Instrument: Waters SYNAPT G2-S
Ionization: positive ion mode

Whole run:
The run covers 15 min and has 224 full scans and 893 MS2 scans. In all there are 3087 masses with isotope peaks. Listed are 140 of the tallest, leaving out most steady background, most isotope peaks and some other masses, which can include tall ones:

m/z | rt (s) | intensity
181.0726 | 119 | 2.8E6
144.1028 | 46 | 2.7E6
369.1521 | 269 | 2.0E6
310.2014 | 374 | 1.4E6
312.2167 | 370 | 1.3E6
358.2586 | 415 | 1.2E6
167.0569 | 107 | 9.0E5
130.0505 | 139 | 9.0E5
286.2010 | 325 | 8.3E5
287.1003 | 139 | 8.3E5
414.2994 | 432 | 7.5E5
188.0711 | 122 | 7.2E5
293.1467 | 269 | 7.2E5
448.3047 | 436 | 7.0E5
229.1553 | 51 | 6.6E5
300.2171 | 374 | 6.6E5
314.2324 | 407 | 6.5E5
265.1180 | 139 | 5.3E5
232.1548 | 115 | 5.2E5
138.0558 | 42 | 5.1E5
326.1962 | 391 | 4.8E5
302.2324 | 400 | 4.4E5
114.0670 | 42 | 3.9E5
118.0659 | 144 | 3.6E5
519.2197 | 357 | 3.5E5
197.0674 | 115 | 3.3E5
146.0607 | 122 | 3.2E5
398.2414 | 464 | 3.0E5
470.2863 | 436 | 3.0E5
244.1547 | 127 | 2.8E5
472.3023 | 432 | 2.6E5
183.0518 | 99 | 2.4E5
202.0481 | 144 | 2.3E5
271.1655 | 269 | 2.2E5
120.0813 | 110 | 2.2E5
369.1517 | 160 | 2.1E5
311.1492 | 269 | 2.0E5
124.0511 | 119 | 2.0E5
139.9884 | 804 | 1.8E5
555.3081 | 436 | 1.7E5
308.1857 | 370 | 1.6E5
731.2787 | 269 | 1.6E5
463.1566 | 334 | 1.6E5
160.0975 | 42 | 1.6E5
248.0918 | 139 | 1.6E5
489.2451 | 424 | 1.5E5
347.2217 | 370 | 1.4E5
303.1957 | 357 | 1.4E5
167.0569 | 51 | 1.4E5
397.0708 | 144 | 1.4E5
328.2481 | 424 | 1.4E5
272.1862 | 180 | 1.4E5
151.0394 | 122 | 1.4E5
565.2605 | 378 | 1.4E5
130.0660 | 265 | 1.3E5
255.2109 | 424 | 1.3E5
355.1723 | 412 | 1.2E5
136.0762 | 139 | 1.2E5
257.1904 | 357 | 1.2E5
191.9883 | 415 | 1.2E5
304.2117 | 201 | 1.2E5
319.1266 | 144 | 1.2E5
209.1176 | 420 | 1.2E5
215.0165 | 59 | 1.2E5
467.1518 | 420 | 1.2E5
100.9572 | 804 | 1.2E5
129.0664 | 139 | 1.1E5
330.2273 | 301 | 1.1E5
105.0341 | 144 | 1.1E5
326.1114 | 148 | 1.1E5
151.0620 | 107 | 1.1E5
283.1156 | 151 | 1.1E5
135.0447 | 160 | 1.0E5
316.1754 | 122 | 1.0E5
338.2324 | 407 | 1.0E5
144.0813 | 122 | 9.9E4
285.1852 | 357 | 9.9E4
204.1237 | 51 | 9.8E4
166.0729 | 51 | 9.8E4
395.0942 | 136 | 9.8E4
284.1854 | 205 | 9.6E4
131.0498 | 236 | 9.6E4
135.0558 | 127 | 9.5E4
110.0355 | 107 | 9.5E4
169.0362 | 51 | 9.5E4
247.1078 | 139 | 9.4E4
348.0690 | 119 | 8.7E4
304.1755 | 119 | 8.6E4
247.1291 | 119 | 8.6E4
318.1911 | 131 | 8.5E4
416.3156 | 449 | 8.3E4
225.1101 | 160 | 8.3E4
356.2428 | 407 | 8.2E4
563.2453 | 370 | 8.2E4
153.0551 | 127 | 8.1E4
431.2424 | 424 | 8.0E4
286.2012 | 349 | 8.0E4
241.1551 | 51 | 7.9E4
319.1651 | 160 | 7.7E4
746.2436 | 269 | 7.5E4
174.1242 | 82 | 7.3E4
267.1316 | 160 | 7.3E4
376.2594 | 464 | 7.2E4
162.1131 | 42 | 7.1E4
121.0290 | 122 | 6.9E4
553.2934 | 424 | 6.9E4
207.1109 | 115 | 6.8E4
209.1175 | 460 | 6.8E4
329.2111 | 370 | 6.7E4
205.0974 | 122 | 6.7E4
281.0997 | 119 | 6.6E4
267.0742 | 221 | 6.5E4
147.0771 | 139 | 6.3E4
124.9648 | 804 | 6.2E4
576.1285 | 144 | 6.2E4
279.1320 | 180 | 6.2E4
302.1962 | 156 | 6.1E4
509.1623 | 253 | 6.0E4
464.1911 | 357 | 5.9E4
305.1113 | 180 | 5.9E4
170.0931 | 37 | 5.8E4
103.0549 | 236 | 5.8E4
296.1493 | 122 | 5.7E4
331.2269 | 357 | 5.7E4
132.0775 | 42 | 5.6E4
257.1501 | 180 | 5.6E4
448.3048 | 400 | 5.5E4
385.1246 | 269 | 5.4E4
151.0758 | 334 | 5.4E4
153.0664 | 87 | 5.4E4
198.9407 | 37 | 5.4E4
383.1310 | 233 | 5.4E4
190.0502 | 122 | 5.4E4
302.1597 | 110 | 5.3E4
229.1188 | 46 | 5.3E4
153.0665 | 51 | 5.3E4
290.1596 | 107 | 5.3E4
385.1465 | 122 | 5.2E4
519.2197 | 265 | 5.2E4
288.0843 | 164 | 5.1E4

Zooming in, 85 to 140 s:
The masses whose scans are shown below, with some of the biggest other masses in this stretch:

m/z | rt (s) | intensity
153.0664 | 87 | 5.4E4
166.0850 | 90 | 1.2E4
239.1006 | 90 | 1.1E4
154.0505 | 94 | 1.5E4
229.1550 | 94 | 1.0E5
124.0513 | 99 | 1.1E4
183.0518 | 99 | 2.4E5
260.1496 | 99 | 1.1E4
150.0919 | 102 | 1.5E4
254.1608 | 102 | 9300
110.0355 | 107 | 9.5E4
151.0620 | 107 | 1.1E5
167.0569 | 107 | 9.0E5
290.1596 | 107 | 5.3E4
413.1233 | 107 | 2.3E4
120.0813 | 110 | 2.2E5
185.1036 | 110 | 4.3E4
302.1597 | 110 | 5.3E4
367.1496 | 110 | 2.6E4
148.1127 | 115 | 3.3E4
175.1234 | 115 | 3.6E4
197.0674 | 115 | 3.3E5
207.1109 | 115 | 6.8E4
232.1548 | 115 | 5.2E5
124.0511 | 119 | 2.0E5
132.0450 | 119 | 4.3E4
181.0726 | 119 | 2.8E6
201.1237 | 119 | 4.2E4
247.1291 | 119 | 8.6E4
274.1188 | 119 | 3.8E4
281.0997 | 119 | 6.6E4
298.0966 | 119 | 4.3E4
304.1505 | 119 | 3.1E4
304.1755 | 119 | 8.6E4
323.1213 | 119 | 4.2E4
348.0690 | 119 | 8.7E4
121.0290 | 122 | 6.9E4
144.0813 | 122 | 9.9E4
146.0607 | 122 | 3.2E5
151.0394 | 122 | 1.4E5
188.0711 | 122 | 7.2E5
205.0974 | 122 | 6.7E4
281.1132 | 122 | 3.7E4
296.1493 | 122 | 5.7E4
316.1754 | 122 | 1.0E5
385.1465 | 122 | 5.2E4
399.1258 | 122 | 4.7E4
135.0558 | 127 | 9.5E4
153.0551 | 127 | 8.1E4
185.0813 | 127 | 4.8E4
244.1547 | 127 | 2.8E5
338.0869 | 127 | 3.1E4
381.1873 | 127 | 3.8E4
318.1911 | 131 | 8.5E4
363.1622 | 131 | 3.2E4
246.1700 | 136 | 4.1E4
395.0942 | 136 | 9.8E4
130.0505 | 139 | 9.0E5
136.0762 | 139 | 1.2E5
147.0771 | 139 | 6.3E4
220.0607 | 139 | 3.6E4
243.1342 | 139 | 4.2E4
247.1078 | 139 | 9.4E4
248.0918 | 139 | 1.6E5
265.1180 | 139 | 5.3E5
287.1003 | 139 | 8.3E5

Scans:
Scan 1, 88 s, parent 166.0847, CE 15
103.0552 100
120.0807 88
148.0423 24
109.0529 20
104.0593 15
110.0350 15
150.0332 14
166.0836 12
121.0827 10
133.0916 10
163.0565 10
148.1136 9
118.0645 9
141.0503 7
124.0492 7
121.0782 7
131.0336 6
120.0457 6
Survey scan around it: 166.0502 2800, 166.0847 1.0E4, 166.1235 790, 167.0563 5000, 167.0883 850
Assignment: Composition C9H12NO2+; not identified further. This scan alone may not settle the call.
Annotated peaks:
  103.0552 = C8H7+ (CH5NO2 lost)
  118.0645 = C8H8N+ (CH4O2 lost)
  120.0457 = C7H6NO+ (C2H6O lost)
  120.0807 = C8H10N+ (CH2O2 lost)

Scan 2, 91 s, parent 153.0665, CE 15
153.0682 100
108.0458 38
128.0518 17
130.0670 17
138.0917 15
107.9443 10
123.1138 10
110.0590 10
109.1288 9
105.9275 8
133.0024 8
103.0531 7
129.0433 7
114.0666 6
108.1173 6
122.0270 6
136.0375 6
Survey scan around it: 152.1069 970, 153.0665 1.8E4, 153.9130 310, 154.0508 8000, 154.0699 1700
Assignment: Composition C7H9N2O2+; not identified further. This scan alone may not settle the call.

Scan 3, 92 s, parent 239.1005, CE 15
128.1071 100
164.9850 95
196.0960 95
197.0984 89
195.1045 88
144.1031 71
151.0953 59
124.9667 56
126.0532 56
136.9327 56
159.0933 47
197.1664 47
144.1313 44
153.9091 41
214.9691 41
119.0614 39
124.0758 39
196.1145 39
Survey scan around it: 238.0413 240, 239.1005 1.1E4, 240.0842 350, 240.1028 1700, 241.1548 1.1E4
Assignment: Ion formula probably C11H15N2O4+. Another ion of the same compound would help confirm this. Some main peaks are unassigned, so the spectrum may be mixed.

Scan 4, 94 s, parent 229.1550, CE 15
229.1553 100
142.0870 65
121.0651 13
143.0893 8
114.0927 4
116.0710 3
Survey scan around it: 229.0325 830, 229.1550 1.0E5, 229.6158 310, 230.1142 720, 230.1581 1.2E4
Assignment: Tentatively Tmap, CC(C(=O)N1CCCC1C(=O)[O-])[N+](C)(C)C (C11H21N2O3, [M]+).
Annotated peaks:
  114.0927 = C6H12NO+
  116.0710 = C5H10NO2+
  121.0651 = C8H9O+
  142.0870 = C7H12NO2+ (C4H9NO lost)
  229.1553 = C11H21N2O3+ precursor
Possible structures (probability):
  Tmap, CC(C(=O)N1CCCC1C(=O)[O-])[N+](C)(C)C as [M]+, p=0.65
  C[N+](C)(C)CCC(=O)N1CCCC1C(=O)O as [M]+ (in silico), p=0.03
  none of these, p=0.32

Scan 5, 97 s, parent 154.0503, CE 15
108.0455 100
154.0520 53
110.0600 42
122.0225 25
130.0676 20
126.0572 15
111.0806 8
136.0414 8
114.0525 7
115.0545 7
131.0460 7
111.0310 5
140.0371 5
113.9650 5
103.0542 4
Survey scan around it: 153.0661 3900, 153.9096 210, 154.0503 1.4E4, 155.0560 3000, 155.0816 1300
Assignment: [M+H]+ of C7H7NO3; a weak lead is 1-Methyl-6-oxo-1,6-dihydropyridine-3-carboxylic acid, Cn1cc(C(=O)O)ccc1=O or something close to it. Class: Pyridines and derivatives.
Annotated peaks:
  108.0455 = C6H6NO+ (CH2O2 lost)
  110.0600 = C6H8NO+ (CO2 lost)
  122.0225 = C6H4NO2+ (CH4O lost)
Possible structures for C7H7NO3 [M+H]+ (probability):
  1-Methyl-6-oxo-1,6-dihydropyridine-3-carboxylic acid, Cn1cc(C(=O)O)ccc1=O, p=0.47
  none of these, p=0.53

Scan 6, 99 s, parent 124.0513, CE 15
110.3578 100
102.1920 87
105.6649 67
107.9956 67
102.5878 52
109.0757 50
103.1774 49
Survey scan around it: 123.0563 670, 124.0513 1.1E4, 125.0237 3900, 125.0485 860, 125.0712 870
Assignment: Composition C5H6N3O+; not identified further. Possibly formed in the source. Some main peaks are unassigned, so the spectrum may be mixed.

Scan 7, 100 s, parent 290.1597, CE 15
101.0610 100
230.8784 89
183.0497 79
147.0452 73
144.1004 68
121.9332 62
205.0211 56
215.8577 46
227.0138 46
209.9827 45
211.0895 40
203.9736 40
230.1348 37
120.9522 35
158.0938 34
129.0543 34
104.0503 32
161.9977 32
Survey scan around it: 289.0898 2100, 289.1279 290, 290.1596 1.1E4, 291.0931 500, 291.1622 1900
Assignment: Ion formula probably C13H24NO6+. This scan alone may not settle the call. Some main peaks are unassigned, so the spectrum may be mixed.

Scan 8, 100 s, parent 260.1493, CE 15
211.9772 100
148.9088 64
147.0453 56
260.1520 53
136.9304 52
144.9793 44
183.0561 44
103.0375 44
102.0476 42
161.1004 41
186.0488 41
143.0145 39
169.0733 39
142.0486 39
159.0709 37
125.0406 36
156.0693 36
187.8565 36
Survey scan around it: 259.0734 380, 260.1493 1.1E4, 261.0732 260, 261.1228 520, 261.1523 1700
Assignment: No confident formula. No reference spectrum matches.

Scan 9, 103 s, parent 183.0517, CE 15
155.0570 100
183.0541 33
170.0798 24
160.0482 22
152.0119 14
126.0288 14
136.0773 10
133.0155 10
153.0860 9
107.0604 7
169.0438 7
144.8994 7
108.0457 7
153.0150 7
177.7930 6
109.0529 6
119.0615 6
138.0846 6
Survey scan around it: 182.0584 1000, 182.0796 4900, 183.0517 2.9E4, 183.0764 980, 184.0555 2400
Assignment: Tentatively 1-methyluric acid, Cn1c(=O)[nH]c2[nH]c(=O)[nH]c2c1=O (C6H6N4O3, [M+H]+).
Annotated peaks:
  126.0288 = C4H4N3O2+ (C2H3NO lost)
  155.0570 = C5H7N4O2+ (CO lost)
Possible structures for C6H6N4O3 [M+H]+ (probability):
  1-methyluric acid, Cn1c(=O)[nH]c2[nH]c(=O)[nH]c2c1=O, p=0.57
  9-Methyluric acid, Cn1c(=O)[nH]c2c(=O)[nH]c(=O)[nH]c21, p=0.15
  3-methyluric acid, Cn1c(=O)[nH]c(=O)c2[nH]c(=O)[nH]c21, p=0.12
  none of these, p=0.16

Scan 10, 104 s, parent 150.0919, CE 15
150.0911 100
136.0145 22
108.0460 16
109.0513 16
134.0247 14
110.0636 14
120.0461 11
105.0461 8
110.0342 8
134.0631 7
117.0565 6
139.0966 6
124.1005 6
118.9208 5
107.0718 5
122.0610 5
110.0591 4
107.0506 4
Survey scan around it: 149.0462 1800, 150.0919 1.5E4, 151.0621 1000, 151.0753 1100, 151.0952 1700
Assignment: Composition C9H12NO+; not identified further. This scan alone may not settle the call.

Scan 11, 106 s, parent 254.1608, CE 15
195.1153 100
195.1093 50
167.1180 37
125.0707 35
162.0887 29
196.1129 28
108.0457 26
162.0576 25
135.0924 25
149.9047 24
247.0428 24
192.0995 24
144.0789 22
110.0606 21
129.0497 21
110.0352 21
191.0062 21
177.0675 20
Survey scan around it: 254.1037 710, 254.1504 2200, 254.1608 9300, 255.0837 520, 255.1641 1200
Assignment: Composition C11H20N5O2+; not identified further. This scan alone may not settle the call. Some main peaks are unassigned, so the spectrum may be mixed.

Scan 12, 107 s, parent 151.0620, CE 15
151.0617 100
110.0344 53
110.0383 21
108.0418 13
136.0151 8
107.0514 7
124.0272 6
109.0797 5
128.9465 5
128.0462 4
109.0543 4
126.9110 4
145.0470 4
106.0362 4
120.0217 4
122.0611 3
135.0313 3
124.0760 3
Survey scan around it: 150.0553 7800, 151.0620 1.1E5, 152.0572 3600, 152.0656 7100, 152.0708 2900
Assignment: Ion formula probably C6H7N4O+.
Annotated peaks:
  110.0344 = C4H4N3O+ (C2H3N lost)
  135.0313 = C5H3N4O+ (CH4 lost)
  151.0617 = C6H7N4O+ precursor

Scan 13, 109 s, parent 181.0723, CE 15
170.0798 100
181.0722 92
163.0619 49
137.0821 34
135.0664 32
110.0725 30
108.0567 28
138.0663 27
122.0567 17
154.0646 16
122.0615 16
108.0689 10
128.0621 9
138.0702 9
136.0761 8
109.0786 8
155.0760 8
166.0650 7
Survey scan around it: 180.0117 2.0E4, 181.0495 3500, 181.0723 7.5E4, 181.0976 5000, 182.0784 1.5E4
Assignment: C7H9N4O2+; most likely C7H8N4O2 as [M+H]+. No structure assigned.
Annotated peaks:
  108.0567 = C5H6N3+ (C2H3NO2 lost)
  110.0725 = C5H8N3+ (C2HNO2 lost)
  135.0664 = C6H7N4+ (CH2O2 lost)
  137.0821 = C6H9N4+ (CO2 lost)
  138.0663 = C6H8N3O+ (HNCO lost)
  163.0619 = C7H7N4O+ (H2O lost)
  181.0722 = C7H9N4O2+ precursor
Possible structures for C7H8N4O2 [M+H]+ (probability):
  Theobromine, Cn1cnc2c1c(=O)[nH]c(=O)n2C, p=0.22
  none of these, p=0.78

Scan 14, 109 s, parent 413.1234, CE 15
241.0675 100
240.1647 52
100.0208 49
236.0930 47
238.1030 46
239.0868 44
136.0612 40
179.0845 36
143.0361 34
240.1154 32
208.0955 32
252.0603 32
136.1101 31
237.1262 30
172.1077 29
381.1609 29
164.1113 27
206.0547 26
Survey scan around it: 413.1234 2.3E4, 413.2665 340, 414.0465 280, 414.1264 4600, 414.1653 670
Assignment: C15H21N6O6S+; most likely C15H20N6O6S as [M+H]+. No structure assigned. Class: 5'-deoxyribonucleosides. This scan alone may not settle the call.
Annotated peaks:
  100.0208 = C4H6NS+
  172.1077 = C7H14N3O2+
  241.0675 = C7H9N6O4+
Possible structures for C15H20N6O6S [M+H]+ (probability):
  CC(=O)NC(CSCC1OC(n2cnc3c(N)ncnc32)C(O)C1O)C(=O)O (in silico), p=0.20
  none of these, p=0.80

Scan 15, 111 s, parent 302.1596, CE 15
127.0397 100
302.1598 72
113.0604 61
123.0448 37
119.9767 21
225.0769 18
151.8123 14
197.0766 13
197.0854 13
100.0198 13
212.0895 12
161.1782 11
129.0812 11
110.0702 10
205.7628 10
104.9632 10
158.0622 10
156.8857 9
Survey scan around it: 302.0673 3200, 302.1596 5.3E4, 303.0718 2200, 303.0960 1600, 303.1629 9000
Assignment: Ion formula probably C14H24NO6+.
Annotated peaks:
  113.0604 = C6H9O2+
  123.0448 = C7H7O2+
  127.0397 = C6H7O3+
  225.0769 = C11H13O5+
  302.1598 = C14H24NO6+ precursor

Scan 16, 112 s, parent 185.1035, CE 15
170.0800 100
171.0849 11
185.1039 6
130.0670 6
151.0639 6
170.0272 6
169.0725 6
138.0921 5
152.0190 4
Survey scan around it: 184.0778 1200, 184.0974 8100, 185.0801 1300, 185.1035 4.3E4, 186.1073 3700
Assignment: C7H13N4O2+; most likely C7H12N4O2 as [M+H]+. No structure assigned. This scan alone may not settle the call.
Annotated peaks:
  169.0725 = C6H9N4O2+ (CH4 lost)
  185.1039 = C7H13N4O2+ precursor

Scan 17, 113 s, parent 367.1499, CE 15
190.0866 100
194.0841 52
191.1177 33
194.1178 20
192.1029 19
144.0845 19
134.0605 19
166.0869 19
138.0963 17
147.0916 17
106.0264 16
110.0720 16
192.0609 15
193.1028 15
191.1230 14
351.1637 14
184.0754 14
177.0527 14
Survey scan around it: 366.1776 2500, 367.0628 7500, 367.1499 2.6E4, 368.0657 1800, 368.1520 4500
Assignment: C17H23N2O7+; most likely C17H22N2O7 as [M+H]+. No structure assigned. This scan alone may not settle the call.
Annotated peaks:
  134.0605 = C8H8NO+
  147.0916 = C9H11N2+
  166.0869 = C9H12NO2+
  184.0754 = C12H10NO+
  190.0866 = C11H12NO2+
  191.1177 = C11H15N2O+
  192.1029 = C11H14NO2+
  193.1028 = C15H13+
  194.1178 = C11H16NO2+
Possible structures for C17H22N2O7 [M+H]+ (probability):
  Tryptophan 2-C-mannoside, NC(Cc1c(C2OC(CO)C(O)C(O)C2O)[nH]c2ccccc12)C(=O)O, p=0.09
  1-beta-D-Glucopyranosyl-L-tryptophan, NC(Cc1cn(C2OC(CO)C(O)C(O)C2O)c2ccccc12)C(=O)O, p=0.05
  none of these, p=0.86

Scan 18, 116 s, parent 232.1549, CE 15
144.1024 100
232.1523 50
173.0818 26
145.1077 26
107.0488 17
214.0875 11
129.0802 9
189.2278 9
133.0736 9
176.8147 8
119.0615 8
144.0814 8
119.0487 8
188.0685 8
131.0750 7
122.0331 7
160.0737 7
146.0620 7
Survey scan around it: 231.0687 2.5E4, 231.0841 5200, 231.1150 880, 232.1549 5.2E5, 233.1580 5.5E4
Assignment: Losses from the precursor: C3H9N to 173.0818. Candidate ion formulas, none certain: C11H22NO4+ 0.34. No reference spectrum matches.

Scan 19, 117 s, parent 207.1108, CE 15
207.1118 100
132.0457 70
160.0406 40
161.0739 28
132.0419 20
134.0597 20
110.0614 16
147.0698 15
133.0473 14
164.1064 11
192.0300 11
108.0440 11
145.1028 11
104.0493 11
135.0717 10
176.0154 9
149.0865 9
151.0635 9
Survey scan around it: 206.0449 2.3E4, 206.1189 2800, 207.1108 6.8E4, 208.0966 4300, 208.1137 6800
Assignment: Losses from the precursor: HNCO to 164.1064. Low-mass fragments fit 110.0614 C6H8NO+. No confident formula. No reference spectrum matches.

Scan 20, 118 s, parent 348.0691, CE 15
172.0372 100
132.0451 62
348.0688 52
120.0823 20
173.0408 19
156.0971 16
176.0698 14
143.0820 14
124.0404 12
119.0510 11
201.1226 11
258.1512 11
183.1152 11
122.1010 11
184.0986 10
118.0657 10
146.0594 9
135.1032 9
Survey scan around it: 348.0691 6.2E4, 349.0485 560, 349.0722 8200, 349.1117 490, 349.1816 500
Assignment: C14H15NNaO8+; most likely C14H15NO8 as [M+Na]+. No structure assigned. This scan alone may not settle the call.
Annotated peaks:
  118.0657 = C8H8N+
  124.0404 = C6H6NO2+
  132.0451 = C8H6NO+
  146.0594 = C9H8NO+
  172.0372 = C8H7NNaO2+
  348.0688 = C14H15NNaO8+ precursor

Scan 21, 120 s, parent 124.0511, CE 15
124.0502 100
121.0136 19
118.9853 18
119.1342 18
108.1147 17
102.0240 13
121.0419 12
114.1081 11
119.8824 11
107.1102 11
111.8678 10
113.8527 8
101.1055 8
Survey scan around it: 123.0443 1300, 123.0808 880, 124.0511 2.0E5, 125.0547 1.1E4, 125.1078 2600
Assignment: Ion formula probably C5H6N3O+. Possibly formed in the source. Some main peaks are unassigned, so the spectrum may be mixed.

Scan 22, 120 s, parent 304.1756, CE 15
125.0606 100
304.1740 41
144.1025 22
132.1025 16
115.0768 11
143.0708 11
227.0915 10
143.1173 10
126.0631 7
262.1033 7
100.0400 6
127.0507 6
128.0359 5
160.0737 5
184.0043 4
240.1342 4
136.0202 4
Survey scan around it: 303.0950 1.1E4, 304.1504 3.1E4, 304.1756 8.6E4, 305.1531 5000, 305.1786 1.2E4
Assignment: Tentatively the lipid CAR 7:1;O2 (C14H25NO6, [M+H]+). This scan alone may not settle the call.
Annotated peaks:
  100.0400 = C4H6NO2+
  115.0768 = C6H11O2+
  125.0606 = C7H9O2+
  132.1025 = C6H14NO2+
  143.0708 = C7H11O3+
  144.1025 = C7H14NO2+
  227.0915 = C11H15O5+
  304.1740 = C14H26NO6+ precursor

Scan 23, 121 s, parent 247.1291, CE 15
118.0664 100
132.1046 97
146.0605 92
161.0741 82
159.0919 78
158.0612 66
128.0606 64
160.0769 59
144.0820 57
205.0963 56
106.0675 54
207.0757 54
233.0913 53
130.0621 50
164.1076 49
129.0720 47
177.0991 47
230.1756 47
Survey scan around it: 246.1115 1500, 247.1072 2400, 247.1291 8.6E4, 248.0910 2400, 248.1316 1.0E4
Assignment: Ion formula probably C10H19N2O5+. This scan alone may not settle the call.

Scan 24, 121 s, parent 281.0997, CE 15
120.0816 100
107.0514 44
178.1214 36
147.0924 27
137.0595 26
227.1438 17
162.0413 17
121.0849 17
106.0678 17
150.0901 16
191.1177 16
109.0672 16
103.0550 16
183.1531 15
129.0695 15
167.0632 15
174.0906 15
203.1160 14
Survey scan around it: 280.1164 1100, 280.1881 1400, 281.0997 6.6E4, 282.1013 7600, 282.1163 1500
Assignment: C10H13N6O4+; most likely C10H12N6O4 as [M+H]+. No structure assigned. This scan alone may not settle the call.
Annotated peaks:
  162.0413 = C6H4N5O+
Possible structures for C10H12N6O4 [M+H]+ (probability):
  3-hydroxy-2-(7H-purin-6-ylcarbamoylamino)butanoic acid, CC(O)C(NC(=O)Nc1ncnc2nc[nH]c12)C(=O)O, p=0.15
  none of these, p=0.85

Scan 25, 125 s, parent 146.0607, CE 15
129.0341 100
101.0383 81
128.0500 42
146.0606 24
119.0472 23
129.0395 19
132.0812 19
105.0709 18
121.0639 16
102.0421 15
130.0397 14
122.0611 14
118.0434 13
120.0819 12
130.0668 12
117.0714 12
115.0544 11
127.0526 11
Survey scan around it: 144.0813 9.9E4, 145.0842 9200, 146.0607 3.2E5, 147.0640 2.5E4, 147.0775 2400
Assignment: Composition C9H8NO+; not identified further. This scan alone may not settle the call.
Annotated peaks:
  101.0383 = C8H5+ (CH3NO lost)
  128.0500 = C9H6N+ (H2O lost)
  129.0341 = C9H5O+ (NH3 lost)
  146.0606 = C9H8NO+ precursor

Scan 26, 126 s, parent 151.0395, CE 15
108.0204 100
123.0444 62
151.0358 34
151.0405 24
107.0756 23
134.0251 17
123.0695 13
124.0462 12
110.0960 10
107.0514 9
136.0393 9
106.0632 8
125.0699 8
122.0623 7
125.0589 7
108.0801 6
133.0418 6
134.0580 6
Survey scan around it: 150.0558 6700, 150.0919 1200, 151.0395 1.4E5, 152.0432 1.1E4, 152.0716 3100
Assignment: Ion formula probably C8H7O3+.
Annotated peaks:
  123.0444 = C7H7O2+ (CO lost)
  151.0405 = C8H7O3+ precursor

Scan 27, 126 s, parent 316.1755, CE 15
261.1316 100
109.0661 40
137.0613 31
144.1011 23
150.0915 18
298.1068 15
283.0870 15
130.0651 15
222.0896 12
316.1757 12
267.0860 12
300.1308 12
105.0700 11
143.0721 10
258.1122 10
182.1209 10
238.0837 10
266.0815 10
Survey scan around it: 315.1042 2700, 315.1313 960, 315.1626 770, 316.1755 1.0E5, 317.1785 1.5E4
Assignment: Ion formula probably C15H26NO6+. This scan alone may not settle the call.
Annotated peaks:
  105.0700 = C8H9+
  109.0661 = C7H9O+
  130.0651 = C9H8N+
  144.1011 = C7H14NO2+
  150.0915 = C9H12NO+
  261.1316 = C12H21O6+ (C3H5N lost)
  316.1757 = C15H26NO6+ precursor

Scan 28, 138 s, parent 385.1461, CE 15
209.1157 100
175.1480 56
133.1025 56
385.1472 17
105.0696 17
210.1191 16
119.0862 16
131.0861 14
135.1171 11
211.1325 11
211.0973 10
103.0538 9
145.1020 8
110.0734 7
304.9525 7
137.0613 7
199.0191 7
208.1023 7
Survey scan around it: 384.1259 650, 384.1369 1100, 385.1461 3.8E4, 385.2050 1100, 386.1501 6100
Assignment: Ion formula probably C16H26NaO9+.
Annotated peaks:
  103.0538 = C8H7+
  105.0696 = C8H9+
  119.0862 = C9H11+
  131.0861 = C10H11+
  133.1025 = C10H13+
  135.1171 = C10H15+
  145.1020 = C11H13+
  175.1480 = C13H19+
  209.1157 = C10H18NaO3+
  211.0973 = C11H15O4+
  385.1472 = C16H26NaO9+ precursor

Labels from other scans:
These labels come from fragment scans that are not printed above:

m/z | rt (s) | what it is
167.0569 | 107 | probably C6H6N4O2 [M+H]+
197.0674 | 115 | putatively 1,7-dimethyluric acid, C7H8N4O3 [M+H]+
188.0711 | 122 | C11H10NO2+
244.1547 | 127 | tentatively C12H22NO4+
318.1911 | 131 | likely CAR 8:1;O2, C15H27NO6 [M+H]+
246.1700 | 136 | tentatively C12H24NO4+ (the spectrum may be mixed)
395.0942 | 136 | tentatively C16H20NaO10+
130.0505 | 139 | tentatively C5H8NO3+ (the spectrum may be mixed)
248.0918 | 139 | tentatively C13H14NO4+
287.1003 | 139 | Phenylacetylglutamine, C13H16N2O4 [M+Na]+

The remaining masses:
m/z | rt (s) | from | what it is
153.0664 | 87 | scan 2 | probably C7H9N2O2+
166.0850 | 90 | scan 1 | probably C9H12NO2+
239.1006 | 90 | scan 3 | tentatively C11H15N2O4+ (the spectrum may be mixed)
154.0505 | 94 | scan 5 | tentatively 1-Methyl-6-oxo-1,6-dihydropyridine-3-carboxylic acid or an isomer, C7H7NO3 [M+H]+
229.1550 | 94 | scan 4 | tentatively Tmap, C11H21N2O3 [M]+
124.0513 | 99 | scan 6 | probably C5H6N3O+ (the spectrum may be mixed)
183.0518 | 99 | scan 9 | tentatively 1-methyluric acid, C6H6N4O3 [M+H]+
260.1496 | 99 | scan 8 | unknown
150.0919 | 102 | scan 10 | probably C9H12NO+
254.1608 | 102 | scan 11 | probably C11H20N5O2+ (the spectrum may be mixed)
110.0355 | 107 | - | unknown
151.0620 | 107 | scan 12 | tentatively C6H7N4O+
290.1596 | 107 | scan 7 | tentatively C13H24NO6+ (the spectrum may be mixed)
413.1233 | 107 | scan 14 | probably C15H20N6O6S [M+H]+
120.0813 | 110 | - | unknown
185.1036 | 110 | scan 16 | probably C7H12N4O2 [M+H]+
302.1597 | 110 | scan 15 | tentatively C14H24NO6+
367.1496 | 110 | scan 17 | probably C17H22N2O7 [M+H]+
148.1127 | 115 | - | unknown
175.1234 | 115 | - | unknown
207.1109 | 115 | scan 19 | unknown
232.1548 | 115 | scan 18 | unknown
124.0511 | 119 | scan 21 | tentatively C5H6N3O+ (the spectrum may be mixed)
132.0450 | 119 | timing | probably an in-source fragment of the molecule that gives 348.0690 (C14H15NO8)
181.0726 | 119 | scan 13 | probably C7H8N4O2 [M+H]+
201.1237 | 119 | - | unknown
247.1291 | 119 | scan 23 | tentatively C10H19N2O5+
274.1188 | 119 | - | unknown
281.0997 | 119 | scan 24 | probably C10H12N6O4 [M+H]+
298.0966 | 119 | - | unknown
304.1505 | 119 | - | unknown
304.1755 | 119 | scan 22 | tentatively CAR 7:1;O2, C14H25NO6 [M+H]+
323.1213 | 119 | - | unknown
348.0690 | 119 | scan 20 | probably C14H15NO8 [M+Na]+
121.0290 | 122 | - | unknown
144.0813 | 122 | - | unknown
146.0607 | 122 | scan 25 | probably C9H8NO+
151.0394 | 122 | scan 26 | tentatively C8H7O3+
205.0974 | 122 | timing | probably an in-source fragment of the molecule that gives 247.1291 (tentatively C10H19N2O5+)
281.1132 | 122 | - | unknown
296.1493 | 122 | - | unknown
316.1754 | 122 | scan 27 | tentatively C15H26NO6+
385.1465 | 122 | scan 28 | tentatively C16H26NaO9+
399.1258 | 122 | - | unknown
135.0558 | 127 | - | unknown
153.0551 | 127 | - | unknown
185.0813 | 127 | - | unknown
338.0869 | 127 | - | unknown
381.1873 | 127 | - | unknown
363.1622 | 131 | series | likely a PEG-type polymer or detergent, in a series 44.026 Da apart in neutral mass
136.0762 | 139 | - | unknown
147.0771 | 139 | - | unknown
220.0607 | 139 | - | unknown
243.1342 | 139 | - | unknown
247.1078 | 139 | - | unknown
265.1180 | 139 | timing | probably [M+H]+ of the molecule that gives 287.1003 (Phenylacetylglutamine)

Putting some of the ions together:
- At 119 s, 2 masses probably come from one molecule, C14H15NO8: 348.0690 [M+Na]+ and 132.0450 fragment.
- At 139 s, 2 masses probably come from one molecule, Phenylacetylglutamine (C13H16N2O4): 287.1003 [M+Na]+ and 265.1180 [M+H]+.